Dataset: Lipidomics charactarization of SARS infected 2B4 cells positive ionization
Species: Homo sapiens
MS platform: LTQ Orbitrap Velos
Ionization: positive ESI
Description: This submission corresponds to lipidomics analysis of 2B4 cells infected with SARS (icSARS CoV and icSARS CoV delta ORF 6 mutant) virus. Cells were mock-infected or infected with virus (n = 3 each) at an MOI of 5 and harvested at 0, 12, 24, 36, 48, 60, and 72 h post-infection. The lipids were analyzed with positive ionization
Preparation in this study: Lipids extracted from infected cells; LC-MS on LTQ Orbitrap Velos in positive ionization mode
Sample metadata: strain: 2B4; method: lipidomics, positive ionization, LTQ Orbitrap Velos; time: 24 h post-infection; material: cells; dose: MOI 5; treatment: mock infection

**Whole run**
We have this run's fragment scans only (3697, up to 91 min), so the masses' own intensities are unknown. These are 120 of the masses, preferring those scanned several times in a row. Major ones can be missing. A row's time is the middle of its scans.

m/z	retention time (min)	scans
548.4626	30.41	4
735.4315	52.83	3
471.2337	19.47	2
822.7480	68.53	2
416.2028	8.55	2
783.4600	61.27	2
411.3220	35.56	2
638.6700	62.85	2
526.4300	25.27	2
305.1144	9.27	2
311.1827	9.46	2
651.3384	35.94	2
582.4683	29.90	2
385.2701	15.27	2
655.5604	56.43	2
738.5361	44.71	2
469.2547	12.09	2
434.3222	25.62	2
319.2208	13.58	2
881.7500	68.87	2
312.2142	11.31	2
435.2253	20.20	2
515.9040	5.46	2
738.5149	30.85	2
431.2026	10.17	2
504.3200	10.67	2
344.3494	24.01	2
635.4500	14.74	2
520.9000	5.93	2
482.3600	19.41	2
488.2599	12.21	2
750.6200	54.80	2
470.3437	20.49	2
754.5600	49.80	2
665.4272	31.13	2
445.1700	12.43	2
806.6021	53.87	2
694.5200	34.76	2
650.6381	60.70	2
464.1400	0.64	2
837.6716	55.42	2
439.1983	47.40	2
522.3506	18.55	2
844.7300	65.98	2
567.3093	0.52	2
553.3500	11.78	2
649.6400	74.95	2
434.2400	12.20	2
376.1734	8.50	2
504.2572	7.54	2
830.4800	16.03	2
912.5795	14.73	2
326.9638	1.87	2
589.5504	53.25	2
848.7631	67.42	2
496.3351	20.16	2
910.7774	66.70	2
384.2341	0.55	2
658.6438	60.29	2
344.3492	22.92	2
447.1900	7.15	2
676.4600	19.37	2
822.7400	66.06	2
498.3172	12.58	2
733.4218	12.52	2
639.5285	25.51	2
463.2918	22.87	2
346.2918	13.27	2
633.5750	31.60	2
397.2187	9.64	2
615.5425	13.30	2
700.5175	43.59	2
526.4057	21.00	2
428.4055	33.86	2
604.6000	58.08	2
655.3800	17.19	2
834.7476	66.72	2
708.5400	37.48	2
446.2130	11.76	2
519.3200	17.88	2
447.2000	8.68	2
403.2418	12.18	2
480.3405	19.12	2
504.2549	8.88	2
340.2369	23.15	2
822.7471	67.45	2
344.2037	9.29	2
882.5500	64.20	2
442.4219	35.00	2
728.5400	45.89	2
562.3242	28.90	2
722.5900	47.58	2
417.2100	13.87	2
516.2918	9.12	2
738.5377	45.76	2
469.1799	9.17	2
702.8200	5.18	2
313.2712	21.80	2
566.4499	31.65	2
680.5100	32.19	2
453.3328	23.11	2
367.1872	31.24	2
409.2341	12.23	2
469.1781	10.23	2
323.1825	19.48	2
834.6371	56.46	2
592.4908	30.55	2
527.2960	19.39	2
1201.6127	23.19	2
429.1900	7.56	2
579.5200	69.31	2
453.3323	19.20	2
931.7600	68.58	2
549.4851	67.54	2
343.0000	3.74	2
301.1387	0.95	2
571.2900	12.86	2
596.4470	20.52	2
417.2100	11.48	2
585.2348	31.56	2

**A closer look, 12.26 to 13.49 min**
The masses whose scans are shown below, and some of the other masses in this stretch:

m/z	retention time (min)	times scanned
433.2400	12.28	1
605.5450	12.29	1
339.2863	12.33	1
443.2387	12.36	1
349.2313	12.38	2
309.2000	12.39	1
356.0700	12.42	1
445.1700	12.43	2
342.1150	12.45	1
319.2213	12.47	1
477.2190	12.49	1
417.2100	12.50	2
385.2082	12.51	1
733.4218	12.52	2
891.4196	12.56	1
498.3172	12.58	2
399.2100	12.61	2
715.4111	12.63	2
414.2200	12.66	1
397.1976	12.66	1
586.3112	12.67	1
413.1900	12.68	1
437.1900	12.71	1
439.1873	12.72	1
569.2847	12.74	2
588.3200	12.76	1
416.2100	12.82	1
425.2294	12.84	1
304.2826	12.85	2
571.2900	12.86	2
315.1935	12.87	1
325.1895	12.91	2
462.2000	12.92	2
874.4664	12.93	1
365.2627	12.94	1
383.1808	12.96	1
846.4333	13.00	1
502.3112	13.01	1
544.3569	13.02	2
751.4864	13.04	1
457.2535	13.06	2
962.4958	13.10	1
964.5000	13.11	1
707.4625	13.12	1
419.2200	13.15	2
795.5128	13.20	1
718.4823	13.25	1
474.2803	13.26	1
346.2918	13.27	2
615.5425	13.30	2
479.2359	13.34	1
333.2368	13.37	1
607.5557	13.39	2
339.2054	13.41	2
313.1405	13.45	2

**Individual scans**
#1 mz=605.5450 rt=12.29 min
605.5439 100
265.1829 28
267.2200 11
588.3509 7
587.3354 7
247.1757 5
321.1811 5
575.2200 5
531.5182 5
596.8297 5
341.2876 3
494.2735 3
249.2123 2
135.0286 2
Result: The ion is C39H73O4+. A better scan would help confirm this.

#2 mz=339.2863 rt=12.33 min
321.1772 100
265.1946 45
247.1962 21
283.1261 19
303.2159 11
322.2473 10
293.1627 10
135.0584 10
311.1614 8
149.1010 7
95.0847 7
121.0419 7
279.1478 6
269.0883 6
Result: The ion is C21H39O3+. A better scan would help confirm this. Much of the strong signal is not assigned to this ion.

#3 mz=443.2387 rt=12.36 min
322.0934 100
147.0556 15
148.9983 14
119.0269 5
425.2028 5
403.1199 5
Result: Best ion formula, uncertain: C26H35O6+. A better scan would help confirm this. Much of the strong signal is not assigned to this ion.

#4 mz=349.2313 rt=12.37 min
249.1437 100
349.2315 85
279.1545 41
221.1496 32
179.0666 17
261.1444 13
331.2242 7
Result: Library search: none. Ranked ion formulas (unconfirmed): C19H34NaO4+ 0.13.

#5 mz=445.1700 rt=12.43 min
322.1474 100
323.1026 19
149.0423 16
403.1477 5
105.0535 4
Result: Best ion formula, uncertain: C24H26N2NaO5+.

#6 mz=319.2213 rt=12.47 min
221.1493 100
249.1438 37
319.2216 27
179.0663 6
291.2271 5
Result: Ion C18H32NaO3+, likely [M+Na]+ of C18H32O3; structure open. A better scan would help confirm this. Confidence 0.76.
Assigned peaks: 179.0663: C8H12NaO3+; 221.1493: C12H22NaO2+ loss of C6H10O; 249.1438: C13H22NaO3+ loss of C5H10; 291.2271: C17H32NaO2+ loss of CO; 319.2216: C18H32NaO3+ (precursor)

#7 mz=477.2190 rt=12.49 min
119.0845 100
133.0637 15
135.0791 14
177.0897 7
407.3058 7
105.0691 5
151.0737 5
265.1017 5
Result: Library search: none. Ranked ion formulas (unconfirmed): C24H33N2O8+ 0.42. By mass alone: 119.0845 C9H11+, 105.0691 C8H9+.

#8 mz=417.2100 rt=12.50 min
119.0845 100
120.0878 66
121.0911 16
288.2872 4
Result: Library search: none. Ranked ion formulas (unconfirmed): C21H29N4O5+ 0.19. By mass alone: 119.0845 C9H11+.

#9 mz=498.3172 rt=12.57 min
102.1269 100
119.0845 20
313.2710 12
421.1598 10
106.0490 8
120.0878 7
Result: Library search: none. No confident formula. By mass alone: 119.0845 C9H11+, 106.0490 C3H8NO3+, 102.1269 C6H16N+.

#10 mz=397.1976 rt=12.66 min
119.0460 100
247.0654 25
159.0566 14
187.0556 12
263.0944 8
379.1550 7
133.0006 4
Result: Best ion formula, uncertain: C24H29O5+. A better scan would help confirm this. Much of the strong signal is not assigned to this ion.

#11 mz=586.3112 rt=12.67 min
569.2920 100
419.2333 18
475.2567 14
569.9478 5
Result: The ion is C36H44NO6+. A better scan would help confirm this.

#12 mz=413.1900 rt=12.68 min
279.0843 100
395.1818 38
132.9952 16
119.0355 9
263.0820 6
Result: Best ion formula, uncertain: C22H30NaO6+. A better scan would help confirm this. Confidence 0.69.
Assigned peaks: 279.0843: C14H15O6+

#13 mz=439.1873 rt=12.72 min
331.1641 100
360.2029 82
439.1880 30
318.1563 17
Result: Ion C22H27N6O2S+, likely [M+H]+ of C22H26N6O2S; structure open. Confidence 0.76. Likely class: Benzene and substituted derivatives.
Assigned peaks: 331.1641: C19H19N6+; 360.2029: C21H24N6+•; 439.1880: C22H27N6O2S+ (precursor)

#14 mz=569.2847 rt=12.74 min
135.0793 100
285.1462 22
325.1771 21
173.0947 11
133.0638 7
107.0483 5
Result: [M+H]+ of C36H40O6; a weak lead is CC(C)(c1ccc(O)cc1)c1ccc(OCC(O)COc2ccc(C(C)(C)c3ccc(OCC4CO4)cc3)cc2)cc1 or something close to it. Confidence 0.51. Likely class: Benzene and substituted derivatives.
Assigned peaks: 107.0483: C7H7O+; 133.0638: C9H9O+; 135.0793: C9H11O+; 173.0947: C12H13O+; 285.1462: C18H21O3+; 325.1771: C21H25O3+

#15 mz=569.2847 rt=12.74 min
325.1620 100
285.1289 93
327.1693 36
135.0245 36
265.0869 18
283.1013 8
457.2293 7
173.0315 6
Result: Best ion formula, uncertain: C36H41O6+. A better scan would help confirm this.

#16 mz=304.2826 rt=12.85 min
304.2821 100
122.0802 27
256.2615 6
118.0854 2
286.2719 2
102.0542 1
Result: [M+H]+ of C17H37NO3; a weak lead is N,N-bis(2-hydroxyethyl)tridecan-1-amine oxide, CCCCCCCCCCCCC[N+]([O-])(CCO)CCO or something close to it. Confidence 0.69. Likely class: Organonitrogen compounds.
Assigned peaks: 102.0542: C4H8NO2+; 118.0854: C5H12NO2+; 122.0802: C4H12NO3+; 256.2615: C16H34NO+ loss of CH4O2; 286.2719: C17H36NO2+ loss of H2O; 304.2821: C17H38NO3+ (precursor)

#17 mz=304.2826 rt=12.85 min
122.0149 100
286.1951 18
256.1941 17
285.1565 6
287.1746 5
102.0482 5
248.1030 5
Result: Best ion formula, uncertain: C17H38NO3+. A better scan would help confirm this.

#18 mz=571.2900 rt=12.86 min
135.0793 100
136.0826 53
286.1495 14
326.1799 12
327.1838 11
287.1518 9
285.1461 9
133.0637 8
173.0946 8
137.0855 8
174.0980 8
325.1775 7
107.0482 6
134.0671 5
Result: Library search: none. No confident formula. By mass alone: 135.0793 C9H11O+, 107.0482 C7H7O+.

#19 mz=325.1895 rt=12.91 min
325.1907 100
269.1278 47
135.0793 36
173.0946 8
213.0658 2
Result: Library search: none. Ranked ion formulas (unconfirmed): C18H30O3P+ 0.17; C19H30ClO2+ 0.08. Precursor loses C4H8 to 269.1278. By mass alone: 135.0793 C9H11O+.

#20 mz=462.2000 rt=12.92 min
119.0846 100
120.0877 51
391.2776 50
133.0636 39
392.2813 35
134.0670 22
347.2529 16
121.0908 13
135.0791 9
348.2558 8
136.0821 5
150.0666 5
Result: Best ion formula, uncertain: C26H28N3O5+. A better scan would help confirm this. Confidence 0.75.
Assigned peaks: 119.0846: C9H11+; 133.0636: C9H9O+; 135.0791: C9H11O+

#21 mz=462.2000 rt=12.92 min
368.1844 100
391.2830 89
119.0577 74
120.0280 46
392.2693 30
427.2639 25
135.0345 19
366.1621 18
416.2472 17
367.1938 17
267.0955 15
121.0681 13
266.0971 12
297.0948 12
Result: Best ion formula, uncertain: C26H28N3O5+. A better scan would help confirm this.

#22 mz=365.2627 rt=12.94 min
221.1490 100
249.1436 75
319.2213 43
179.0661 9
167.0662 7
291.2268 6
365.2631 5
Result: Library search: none. No confident formula. Precursor loses C2H6O to 319.2213.

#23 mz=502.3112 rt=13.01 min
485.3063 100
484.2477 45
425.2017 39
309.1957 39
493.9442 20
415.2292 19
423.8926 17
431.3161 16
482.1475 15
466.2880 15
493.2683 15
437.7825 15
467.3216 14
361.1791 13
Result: Best ion formula, uncertain: C29H44NO6+. A better scan would help confirm this. Much of the strong signal is not assigned to this ion.

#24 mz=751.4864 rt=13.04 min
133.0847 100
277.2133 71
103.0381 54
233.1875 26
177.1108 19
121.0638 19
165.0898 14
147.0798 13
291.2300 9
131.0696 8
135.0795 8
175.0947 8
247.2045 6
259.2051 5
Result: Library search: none. Ranked ion formulas (unconfirmed): C49H67O6+ 0.30. By mass alone: 135.0795 C9H11O+, 133.0847 C6H13O3+, 131.0696 C6H11O3+, 121.0638 C8H9O+, 103.0381 C4H7O3+. Possible markers: 133.0847 (polyethylene glycol unit).

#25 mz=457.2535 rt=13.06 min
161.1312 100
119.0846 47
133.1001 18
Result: Best ion formula, uncertain: C27H37O6+. A better scan would help confirm this. Confidence 0.68.
Assigned peaks: 119.0846: C9H11+; 133.1001: C10H13+; 161.1312: C12H17+

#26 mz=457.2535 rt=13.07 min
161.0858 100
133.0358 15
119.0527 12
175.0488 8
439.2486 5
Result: Best ion formula, uncertain: C27H37O6+. A better scan would help confirm this. Much of the strong signal is not assigned to this ion.

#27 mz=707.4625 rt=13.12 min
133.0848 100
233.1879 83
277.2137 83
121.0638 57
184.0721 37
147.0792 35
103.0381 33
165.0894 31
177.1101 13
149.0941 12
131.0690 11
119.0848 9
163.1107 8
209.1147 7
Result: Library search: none. Ranked ion formulas (unconfirmed): C35H67N2O12+ 0.27. By mass alone: 163.1107 C11H15O+, 133.0848 C6H13O3+, 121.0638 C8H9O+, 119.0848 C9H11+, 103.0381 C4H7O3+. Possible markers: 133.0848 (polyethylene glycol unit).

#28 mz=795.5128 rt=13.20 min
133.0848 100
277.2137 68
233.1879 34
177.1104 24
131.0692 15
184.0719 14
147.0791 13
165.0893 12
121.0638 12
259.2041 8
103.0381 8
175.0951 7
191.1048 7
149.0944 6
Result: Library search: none. No confident formula. By mass alone: 133.0848 C6H13O3+, 131.0692 C6H11O3+, 121.0638 C8H9O+, 103.0381 C4H7O3+. Possible markers: 133.0848 (polyethylene glycol unit).

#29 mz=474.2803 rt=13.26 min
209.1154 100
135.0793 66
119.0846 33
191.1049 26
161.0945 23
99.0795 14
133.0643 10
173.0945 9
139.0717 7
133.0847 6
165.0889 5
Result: Ion C27H40NO6+, likely [M+NH4]+ of C27H36O6; structure open. Confidence 0.87. Likely class: Benzene and substituted derivatives.
Assigned peaks: 99.0795: C6H11O+; 119.0846: C9H11+; 133.0643: C9H9O+; 135.0793: C9H11O+; 161.0945: C11H13O+; 165.0889: C10H13O2+; 173.0945: C12H13O+; 191.1049: C12H15O2+; 209.1154: C12H17O3+

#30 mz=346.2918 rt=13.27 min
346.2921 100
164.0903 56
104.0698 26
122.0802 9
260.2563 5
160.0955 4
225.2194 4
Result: The ion is C19H40NO4+. Confidence 0.94.
Assigned peaks: 104.0698: C4H10NO2+; 122.0802: C4H12NO3+; 160.0955: C7H14NO3+; 164.0903: C6H14NO4+; 225.2194: C15H29O+; 260.2563: C15H34NO2+ loss of C4H6O2; 346.2921: C19H40NO4+ (precursor)

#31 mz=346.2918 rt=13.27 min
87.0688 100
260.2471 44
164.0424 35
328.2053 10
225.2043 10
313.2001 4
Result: The ion is C19H40NO4+. A better scan would help confirm this.

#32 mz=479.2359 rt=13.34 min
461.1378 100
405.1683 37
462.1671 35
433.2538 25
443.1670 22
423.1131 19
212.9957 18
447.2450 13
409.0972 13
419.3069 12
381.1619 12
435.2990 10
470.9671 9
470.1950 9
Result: Comes out with scan 29, and the two masses fit one molecule, C27H36O6, as [M+NH4]+ there and [M+Na]+ here. That would make the ion C27H36NaO6+.

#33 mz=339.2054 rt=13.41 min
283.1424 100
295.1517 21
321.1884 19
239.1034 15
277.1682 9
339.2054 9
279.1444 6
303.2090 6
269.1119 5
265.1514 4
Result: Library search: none. Ranked ion formulas (unconfirmed): C21H27N2O2+ 0.15. Precursor loses C4H8 to 283.1424.

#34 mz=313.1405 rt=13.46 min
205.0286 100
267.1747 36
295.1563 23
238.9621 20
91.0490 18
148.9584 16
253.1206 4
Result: The ion is C19H21O4+. A better scan would help confirm this. Much of the strong signal is not assigned to this ion.

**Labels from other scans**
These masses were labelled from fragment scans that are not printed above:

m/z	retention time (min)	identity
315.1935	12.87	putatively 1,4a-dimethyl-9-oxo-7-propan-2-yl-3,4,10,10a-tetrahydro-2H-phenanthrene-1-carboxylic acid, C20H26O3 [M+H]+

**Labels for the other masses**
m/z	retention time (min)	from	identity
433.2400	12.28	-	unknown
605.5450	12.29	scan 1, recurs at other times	probably C39H73O4+ (perhaps background, or a peak's tail)
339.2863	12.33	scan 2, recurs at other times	probably C21H39O3+ (the spectrum may be mixed) (perhaps background, or a peak's tail)
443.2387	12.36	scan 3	tentatively C26H35O6+ (the spectrum may be mixed)
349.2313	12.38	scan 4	unknown
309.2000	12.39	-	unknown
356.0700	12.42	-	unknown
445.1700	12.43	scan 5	tentatively C24H26N2NaO5+
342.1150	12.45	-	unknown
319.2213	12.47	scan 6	probably C18H32O3 [M+Na]+
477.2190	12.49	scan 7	unknown
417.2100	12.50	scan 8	unknown
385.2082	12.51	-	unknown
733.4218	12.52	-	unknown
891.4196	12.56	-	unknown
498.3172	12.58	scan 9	unknown
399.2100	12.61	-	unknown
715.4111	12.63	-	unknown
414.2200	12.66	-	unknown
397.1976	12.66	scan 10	tentatively C24H29O5+ (the spectrum may be mixed)
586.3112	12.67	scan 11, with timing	probably [M+NH4]+ of the molecule that gives 569.2847 (C36H40O6), usually a lab contaminant
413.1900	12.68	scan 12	tentatively C22H30NaO6+
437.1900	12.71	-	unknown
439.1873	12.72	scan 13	probably C22H26N6O2S [M+H]+
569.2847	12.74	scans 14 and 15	tentatively CC(C)(c1ccc(O)cc1)c1ccc(OCC(O)COc2ccc(C(C)(C)c3ccc(OCC4CO4)cc3)cc2)cc1 or an isomer, C36H40O6 [M+H]+, usually a lab contaminant
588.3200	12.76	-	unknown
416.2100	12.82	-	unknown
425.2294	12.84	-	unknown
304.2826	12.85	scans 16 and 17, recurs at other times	tentatively N,N-bis(2-hydroxyethyl)tridecan-1-amine oxide or an isomer, C17H37NO3 [M+H]+, usually a lab contaminant (perhaps background, or a peak's tail)
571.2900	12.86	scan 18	unknown
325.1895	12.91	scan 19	unknown
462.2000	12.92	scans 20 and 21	tentatively C26H28N3O5+
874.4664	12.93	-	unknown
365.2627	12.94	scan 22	unknown
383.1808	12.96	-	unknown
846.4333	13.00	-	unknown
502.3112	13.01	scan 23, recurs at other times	tentatively C29H44NO6+ (the spectrum may be mixed) (perhaps background, or a peak's tail)
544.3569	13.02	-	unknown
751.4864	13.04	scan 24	unknown
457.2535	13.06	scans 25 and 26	tentatively C27H37O6+
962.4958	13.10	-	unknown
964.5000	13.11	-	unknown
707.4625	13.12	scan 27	unknown
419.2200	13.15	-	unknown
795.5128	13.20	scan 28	unknown
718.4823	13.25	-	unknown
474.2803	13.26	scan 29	probably C27H36O6 [M+NH4]+
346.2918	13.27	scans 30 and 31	C19H40NO4+
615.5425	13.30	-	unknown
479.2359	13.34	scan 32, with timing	probably [M+Na]+ of the molecule that gives 474.2803 (C27H36O6)
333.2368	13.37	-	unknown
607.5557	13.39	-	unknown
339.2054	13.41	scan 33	unknown
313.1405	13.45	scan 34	probably C19H21O4+ (the spectrum may be mixed)

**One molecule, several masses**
- At 12.74 min, 2 masses probably come from one molecule, tentatively CC(C)(c1ccc(O)cc1)c1ccc(OCC(O)COc2ccc(C(C)(C)c3ccc(OCC4CO4)cc3)cc2)cc1 or an isomer (C36H40O6), usually a lab contaminant: 569.2847 [M+H]+ and 586.3112 [M+NH4]+.
- At 13.26 min, 2 masses probably come from one molecule, C27H36O6: 474.2803 [M+NH4]+ and 479.2359 [M+Na]+.